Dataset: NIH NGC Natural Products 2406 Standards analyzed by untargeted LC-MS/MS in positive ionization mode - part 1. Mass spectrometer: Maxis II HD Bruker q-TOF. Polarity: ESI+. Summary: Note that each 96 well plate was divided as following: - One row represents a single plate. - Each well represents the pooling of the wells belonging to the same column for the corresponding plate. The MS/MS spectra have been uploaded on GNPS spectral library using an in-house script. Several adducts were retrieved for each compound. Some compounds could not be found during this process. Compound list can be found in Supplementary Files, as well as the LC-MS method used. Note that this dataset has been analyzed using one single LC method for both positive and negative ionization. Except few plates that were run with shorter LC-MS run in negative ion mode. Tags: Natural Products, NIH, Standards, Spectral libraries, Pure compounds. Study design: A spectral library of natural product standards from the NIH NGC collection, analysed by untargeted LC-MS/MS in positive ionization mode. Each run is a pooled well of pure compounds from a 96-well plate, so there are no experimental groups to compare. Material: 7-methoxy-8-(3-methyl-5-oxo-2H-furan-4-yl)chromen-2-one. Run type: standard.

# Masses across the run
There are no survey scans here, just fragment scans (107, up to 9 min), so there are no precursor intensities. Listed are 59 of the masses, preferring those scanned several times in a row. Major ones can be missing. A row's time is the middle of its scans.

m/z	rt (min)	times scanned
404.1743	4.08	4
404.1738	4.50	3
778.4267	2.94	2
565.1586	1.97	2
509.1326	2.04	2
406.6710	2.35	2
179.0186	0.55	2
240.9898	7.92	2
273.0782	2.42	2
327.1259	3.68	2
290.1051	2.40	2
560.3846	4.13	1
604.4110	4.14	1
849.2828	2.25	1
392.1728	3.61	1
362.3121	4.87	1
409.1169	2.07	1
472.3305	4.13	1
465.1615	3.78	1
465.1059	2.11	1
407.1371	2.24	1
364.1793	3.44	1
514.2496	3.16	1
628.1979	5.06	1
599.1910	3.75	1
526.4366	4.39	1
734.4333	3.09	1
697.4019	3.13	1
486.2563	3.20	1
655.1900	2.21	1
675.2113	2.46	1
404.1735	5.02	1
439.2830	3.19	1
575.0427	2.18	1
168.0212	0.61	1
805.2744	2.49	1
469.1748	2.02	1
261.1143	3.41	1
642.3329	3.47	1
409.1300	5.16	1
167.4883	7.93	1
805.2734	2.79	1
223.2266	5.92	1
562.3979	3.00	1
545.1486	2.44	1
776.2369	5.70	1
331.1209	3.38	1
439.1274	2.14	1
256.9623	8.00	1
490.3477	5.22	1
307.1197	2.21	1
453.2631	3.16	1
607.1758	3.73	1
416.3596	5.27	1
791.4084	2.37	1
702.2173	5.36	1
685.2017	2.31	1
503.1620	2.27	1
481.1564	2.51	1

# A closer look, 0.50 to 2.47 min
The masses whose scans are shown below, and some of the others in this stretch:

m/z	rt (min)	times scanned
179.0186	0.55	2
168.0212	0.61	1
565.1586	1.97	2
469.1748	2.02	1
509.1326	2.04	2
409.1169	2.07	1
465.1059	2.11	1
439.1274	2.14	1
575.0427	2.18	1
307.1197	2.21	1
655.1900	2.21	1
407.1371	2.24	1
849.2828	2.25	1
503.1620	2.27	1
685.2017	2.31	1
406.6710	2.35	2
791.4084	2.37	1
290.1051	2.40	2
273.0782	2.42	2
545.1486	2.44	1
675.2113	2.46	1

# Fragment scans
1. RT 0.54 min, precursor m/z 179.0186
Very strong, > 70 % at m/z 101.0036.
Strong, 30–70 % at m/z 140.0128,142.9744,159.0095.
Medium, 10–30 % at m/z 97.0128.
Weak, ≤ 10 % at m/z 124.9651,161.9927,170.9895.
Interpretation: Tentative composition C4H12NaO2S2+. A better scan would help confirm this. Some main peaks are unassigned, so the spectrum may be mixed.

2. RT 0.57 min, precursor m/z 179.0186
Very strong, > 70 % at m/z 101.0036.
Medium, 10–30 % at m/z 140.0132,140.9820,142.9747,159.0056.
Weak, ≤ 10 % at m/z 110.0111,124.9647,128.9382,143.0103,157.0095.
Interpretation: Tentative composition C4H12NaO2S2+.

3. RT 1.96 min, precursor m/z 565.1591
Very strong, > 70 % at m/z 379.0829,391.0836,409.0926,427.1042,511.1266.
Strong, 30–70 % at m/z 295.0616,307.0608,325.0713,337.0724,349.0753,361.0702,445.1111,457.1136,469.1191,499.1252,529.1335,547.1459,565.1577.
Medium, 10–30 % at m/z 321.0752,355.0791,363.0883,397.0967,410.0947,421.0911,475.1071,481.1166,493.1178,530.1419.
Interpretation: Losses from the precursor: H2O to 547.1459, 2 H2O to 529.1335, 3 H2O to 511.1266. [M+H]+ of C26H28O14; probably Schaftoside, O=c1cc(-c2ccc(O)cc2)oc2c(C3OCC(O)C(O)C3O)c(O)c(C3OC(CO)C(O)C(O)C3O)c(O)c12 or a near isomer. A better scan would help confirm this.
Chance of each structure for C26H28O14 [M+H]+:
- Schaftoside, O=c1cc(-c2ccc(O)cc2)oc2c(C3OCC(O)C(O)C3O)c(O)c(C3OC(CO)C(O)C(O)C3O)c(O)c12: 0.39
- Isoschaftoside, O=c1cc(-c2ccc(O)cc2)oc2c(C3OC(CO)C(O)C(O)C3O)c(O)c(C3OCC(O)C(O)C3O)c(O)c12: 0.16
- Apigenin 6-C-glucoside 8-C-arabinoside, O=c1cc(-c2ccc(O)cc2)oc2c(C3OC(CO)C(O)C3O)c(O)c(C3OC(CO)C(O)C(O)C3O)c(O)c12: 0.06
- O=c1cc(-c2ccc(O)cc2)oc2c(C3OC(CO)C(O)C(O)C3O)c(O)c(C3OC(CO)C(O)C3O)c(O)c12: 0.05
- O=c1c(C2OCC(O)C(O)C2O)c(-c2ccc(O)cc2)oc2cc(O)c(C3OC(CO)C(O)C(O)C3O)c(O)c12: 0.03
- something else: 0.31

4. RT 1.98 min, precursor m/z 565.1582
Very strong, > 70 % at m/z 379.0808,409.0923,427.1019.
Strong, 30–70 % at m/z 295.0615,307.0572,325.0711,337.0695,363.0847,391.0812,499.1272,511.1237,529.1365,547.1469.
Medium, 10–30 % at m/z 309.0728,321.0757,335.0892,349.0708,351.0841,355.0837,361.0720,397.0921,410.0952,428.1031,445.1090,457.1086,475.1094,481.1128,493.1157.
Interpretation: Losses from the precursor: H2O to 547.1469, 2 H2O to 529.1365, 3 H2O to 511.1237. Composition C26H29O14+; not identified further. Class: Flavonoids.

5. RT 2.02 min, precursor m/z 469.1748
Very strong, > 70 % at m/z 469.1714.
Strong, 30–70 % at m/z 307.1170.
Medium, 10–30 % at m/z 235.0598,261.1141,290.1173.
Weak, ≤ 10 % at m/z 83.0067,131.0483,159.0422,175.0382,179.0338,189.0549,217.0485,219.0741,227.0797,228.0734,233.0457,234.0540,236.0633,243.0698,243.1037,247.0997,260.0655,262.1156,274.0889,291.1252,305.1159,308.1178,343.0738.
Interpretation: [M+H]+ of C22H28O11; probably Prim-O-glucosylcimifugin, COc1c2c(cc3oc(COC4OC(CO)C(O)C(O)C4O)cc(=O)c13)OC(C(C)(C)O)C2 or a near isomer.
Chance of each structure for C22H28O11 [M+H]+:
- Prim-O-glucosylcimifugin, COc1c2c(cc3oc(COC4OC(CO)C(O)C(O)C4O)cc(=O)c13)OC(C(C)(C)O)C2: 0.45
- something else: 0.55

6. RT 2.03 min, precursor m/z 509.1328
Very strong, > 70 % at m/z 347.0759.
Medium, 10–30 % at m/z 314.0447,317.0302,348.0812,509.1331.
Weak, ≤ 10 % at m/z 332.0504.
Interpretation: Ion C23H25O13+, likely [M+H]+ of C23H24O13; structure open. Class: Flavonoids.

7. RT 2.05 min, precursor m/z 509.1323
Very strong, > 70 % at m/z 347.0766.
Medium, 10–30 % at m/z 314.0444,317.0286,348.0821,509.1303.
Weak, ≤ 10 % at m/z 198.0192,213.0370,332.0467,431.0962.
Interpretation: Ion C23H25O13+, likely [M+H]+ of C23H24O13; structure open. Class: Flavonoids.

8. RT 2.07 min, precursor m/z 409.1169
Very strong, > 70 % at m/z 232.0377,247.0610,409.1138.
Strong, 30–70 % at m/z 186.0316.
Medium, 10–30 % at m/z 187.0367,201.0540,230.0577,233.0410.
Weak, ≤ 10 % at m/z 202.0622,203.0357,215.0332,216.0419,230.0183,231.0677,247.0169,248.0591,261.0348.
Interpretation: Ion C19H21O10+, likely [M+H]+ of C19H20O10; structure open.
Chance of each structure for C19H20O10 [M+H]+:
- khelloside, COc1c2ccoc2cc2oc(COC3OC(CO)C(O)C(O)C3O)cc(=O)c12: 0.26
- something else: 0.74

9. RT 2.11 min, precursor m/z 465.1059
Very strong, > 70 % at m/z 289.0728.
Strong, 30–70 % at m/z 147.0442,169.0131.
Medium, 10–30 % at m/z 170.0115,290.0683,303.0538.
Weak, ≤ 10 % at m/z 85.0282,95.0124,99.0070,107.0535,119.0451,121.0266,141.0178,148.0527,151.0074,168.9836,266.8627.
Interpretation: Composition C21H21O12+; not identified further. Class: Flavonoids.

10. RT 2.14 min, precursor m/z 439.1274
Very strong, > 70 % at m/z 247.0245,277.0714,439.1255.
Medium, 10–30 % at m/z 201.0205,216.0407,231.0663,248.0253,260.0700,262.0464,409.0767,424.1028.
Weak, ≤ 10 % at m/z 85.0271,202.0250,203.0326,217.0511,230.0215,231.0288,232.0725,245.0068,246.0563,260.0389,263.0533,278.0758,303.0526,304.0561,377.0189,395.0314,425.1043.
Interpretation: Losses from the precursor: C6H10O5 to 277.0714. [M+H]+ of C20H22O11; a weak lead is Ammiol glucoside, COc1c2occc2c(OC)c2c(=O)cc(COC3OC(CO)C(O)C(O)C3O)oc12 or something close to it. Class: Benzopyrans.

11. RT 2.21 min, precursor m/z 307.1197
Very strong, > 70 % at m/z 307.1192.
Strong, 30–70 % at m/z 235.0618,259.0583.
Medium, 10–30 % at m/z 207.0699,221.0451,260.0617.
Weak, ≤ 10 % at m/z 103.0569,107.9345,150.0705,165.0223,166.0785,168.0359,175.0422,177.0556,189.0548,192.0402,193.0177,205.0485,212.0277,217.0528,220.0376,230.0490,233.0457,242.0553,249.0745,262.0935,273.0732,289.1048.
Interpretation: [M+H]+ of C16H18O6; best candidate, uncertain: Cimifugin, COc1c2c(cc3oc(CO)cc(=O)c13)OC(C(C)(C)O)C2. Class: Benzopyrans.
Chance of each structure for C16H18O6 [M+H]+:
- Cimifugin, COc1c2c(cc3oc(CO)cc(=O)c13)OC(C(C)(C)O)C2: 0.51
- COCc1cc(=O)c2c(O)c3c(cc2o1)OC(C(C)(C)O)C3: 0.05
- something else: 0.44

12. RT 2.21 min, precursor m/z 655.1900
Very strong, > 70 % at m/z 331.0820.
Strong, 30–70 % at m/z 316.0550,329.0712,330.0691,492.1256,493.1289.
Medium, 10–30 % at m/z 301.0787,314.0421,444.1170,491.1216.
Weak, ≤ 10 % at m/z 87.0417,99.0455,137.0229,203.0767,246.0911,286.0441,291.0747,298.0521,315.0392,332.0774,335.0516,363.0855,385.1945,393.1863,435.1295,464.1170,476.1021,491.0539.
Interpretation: Composition C29H35O17+; not identified further.

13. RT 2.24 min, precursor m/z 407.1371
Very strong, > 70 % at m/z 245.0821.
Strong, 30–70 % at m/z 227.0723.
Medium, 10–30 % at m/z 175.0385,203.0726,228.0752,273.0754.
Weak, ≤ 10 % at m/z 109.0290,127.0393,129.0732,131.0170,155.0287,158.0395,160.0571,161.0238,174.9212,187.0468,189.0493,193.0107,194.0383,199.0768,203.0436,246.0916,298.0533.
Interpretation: Composition C20H23O9+; not identified further. Class: Coumarins and derivatives.

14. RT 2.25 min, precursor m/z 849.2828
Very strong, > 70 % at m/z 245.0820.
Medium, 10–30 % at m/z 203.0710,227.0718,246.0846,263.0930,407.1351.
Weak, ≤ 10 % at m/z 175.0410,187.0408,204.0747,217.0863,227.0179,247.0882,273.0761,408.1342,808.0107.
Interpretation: Tentative composition C44H46N2NaO14+. Another ion of the same compound would help confirm this.

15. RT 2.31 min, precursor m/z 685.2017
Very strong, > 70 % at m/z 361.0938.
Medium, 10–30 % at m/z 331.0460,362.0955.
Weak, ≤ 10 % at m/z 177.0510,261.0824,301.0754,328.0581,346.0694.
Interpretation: Losses from the precursor: C12H20O10 to 361.0938. Tentative composition C30H37O18+.

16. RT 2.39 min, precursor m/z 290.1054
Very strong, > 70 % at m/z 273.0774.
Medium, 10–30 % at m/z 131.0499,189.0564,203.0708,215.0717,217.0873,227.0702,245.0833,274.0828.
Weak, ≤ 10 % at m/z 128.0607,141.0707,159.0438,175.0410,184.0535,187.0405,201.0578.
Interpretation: Ion C15H16NO5+, likely [M+NH4]+ of C15H12O5; structure open. Class: Coumarins and derivatives.
Chance of each structure for C15H12O5 [M+NH4]+:
- 7-methoxy-8-(3-methyl-5-oxo-2H-furan-4-yl)chromen-2-one, COc1ccc2ccc(=O)oc2c1C1=C(C)COC1=O: 0.15
- 7-methoxy-8-(4-methyl-5-oxo-2H-furan-3-yl)chromen-2-one, COc1ccc2ccc(=O)oc2c1C1=C(C)C(=O)OC1: 0.05
- something else: 0.80

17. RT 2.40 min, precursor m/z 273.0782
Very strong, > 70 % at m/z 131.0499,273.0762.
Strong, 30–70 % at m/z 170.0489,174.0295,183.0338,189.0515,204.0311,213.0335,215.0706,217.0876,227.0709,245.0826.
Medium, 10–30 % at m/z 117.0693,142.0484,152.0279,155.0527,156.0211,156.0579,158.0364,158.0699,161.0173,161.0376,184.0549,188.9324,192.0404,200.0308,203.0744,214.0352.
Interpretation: Comes out with scan 16, and together they fit one molecule, C15H12O5, as [M+NH4]+ there and [M+H]+ here. The ion is then C15H13O5+.

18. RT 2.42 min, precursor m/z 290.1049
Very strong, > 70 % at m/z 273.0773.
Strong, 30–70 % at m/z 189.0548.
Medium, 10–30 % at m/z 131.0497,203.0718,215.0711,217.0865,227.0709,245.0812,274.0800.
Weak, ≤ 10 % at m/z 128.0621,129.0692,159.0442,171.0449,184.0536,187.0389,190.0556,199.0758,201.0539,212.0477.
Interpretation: Ion C15H16NO5+, likely [M+NH4]+ of C15H12O5; structure open. Class: Coumarins and derivatives.
Chance of each structure for C15H12O5 [M+NH4]+:
- 7-methoxy-8-(3-methyl-5-oxo-2H-furan-4-yl)chromen-2-one, COc1ccc2ccc(=O)oc2c1C1=C(C)COC1=O: 0.15
- 7-methoxy-8-(4-methyl-5-oxo-2H-furan-3-yl)chromen-2-one, COc1ccc2ccc(=O)oc2c1C1=C(C)C(=O)OC1: 0.05
- something else: 0.80

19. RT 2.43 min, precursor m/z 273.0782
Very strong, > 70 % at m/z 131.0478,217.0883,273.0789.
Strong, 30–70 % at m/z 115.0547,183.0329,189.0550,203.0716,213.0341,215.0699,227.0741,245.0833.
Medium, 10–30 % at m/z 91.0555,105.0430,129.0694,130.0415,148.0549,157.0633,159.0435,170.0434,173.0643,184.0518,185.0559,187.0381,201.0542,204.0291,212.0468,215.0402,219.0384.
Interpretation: Appears at about the same time as scan 16, and together they fit one molecule, C15H12O5, as [M+NH4]+ there and [M+H]+ here. C15H12O5, seen as [M+H]+; assigned to 7-methoxy-8-(3-methyl-5-oxo-2H-furan-4-yl)chromen-2-one, COc1ccc2ccc(=O)oc2c1C1=C(C)COC1=O. Class: Coumarins and derivatives.
Chance of each structure for C15H12O5 [M+H]+:
- 7-methoxy-8-(3-methyl-5-oxo-2H-furan-4-yl)chromen-2-one, COc1ccc2ccc(=O)oc2c1C1=C(C)COC1=O: 1.00
- something else: 0.00

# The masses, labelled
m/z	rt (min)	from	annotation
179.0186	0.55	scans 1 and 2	tentatively C4H12NaO2S2+ (the spectrum may be mixed)
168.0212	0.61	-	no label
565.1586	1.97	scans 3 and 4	likely Schaftoside or an isomer, C26H28O14 [M+H]+
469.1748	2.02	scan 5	likely Prim-O-glucosylcimifugin or an isomer, C22H28O11 [M+H]+
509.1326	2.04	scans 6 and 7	probably C23H24O13 [M+H]+
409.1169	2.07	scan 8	probably C19H20O10 [M+H]+
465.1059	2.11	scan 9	C21H21O12+
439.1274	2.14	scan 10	tentatively Ammiol glucoside or an isomer, C20H22O11 [M+H]+
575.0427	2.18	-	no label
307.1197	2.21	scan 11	tentatively Cimifugin, C16H18O6 [M+H]+
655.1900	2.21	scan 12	C29H35O17+
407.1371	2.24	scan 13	C20H23O9+
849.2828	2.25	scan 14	tentatively C44H46N2NaO14+
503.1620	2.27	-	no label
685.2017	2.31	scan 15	tentatively C30H37O18+
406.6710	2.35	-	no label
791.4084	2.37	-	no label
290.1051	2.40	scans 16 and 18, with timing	probably [M+NH4]+ of the molecule that gives 273.0782 (C15H12O5)
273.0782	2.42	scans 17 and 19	7-methoxy-8-(3-methyl-5-oxo-2H-furan-4-yl)chromen-2-one, C15H12O5 [M+H]+
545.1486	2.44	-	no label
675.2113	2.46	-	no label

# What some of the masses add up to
- At 2.42 min, 2 masses probably come from one molecule, 7-methoxy-8-(3-methyl-5-oxo-2H-furan-4-yl)chromen-2-one (C15H12O5): 273.0782 [M+H]+ and 290.1051 [M+NH4]+.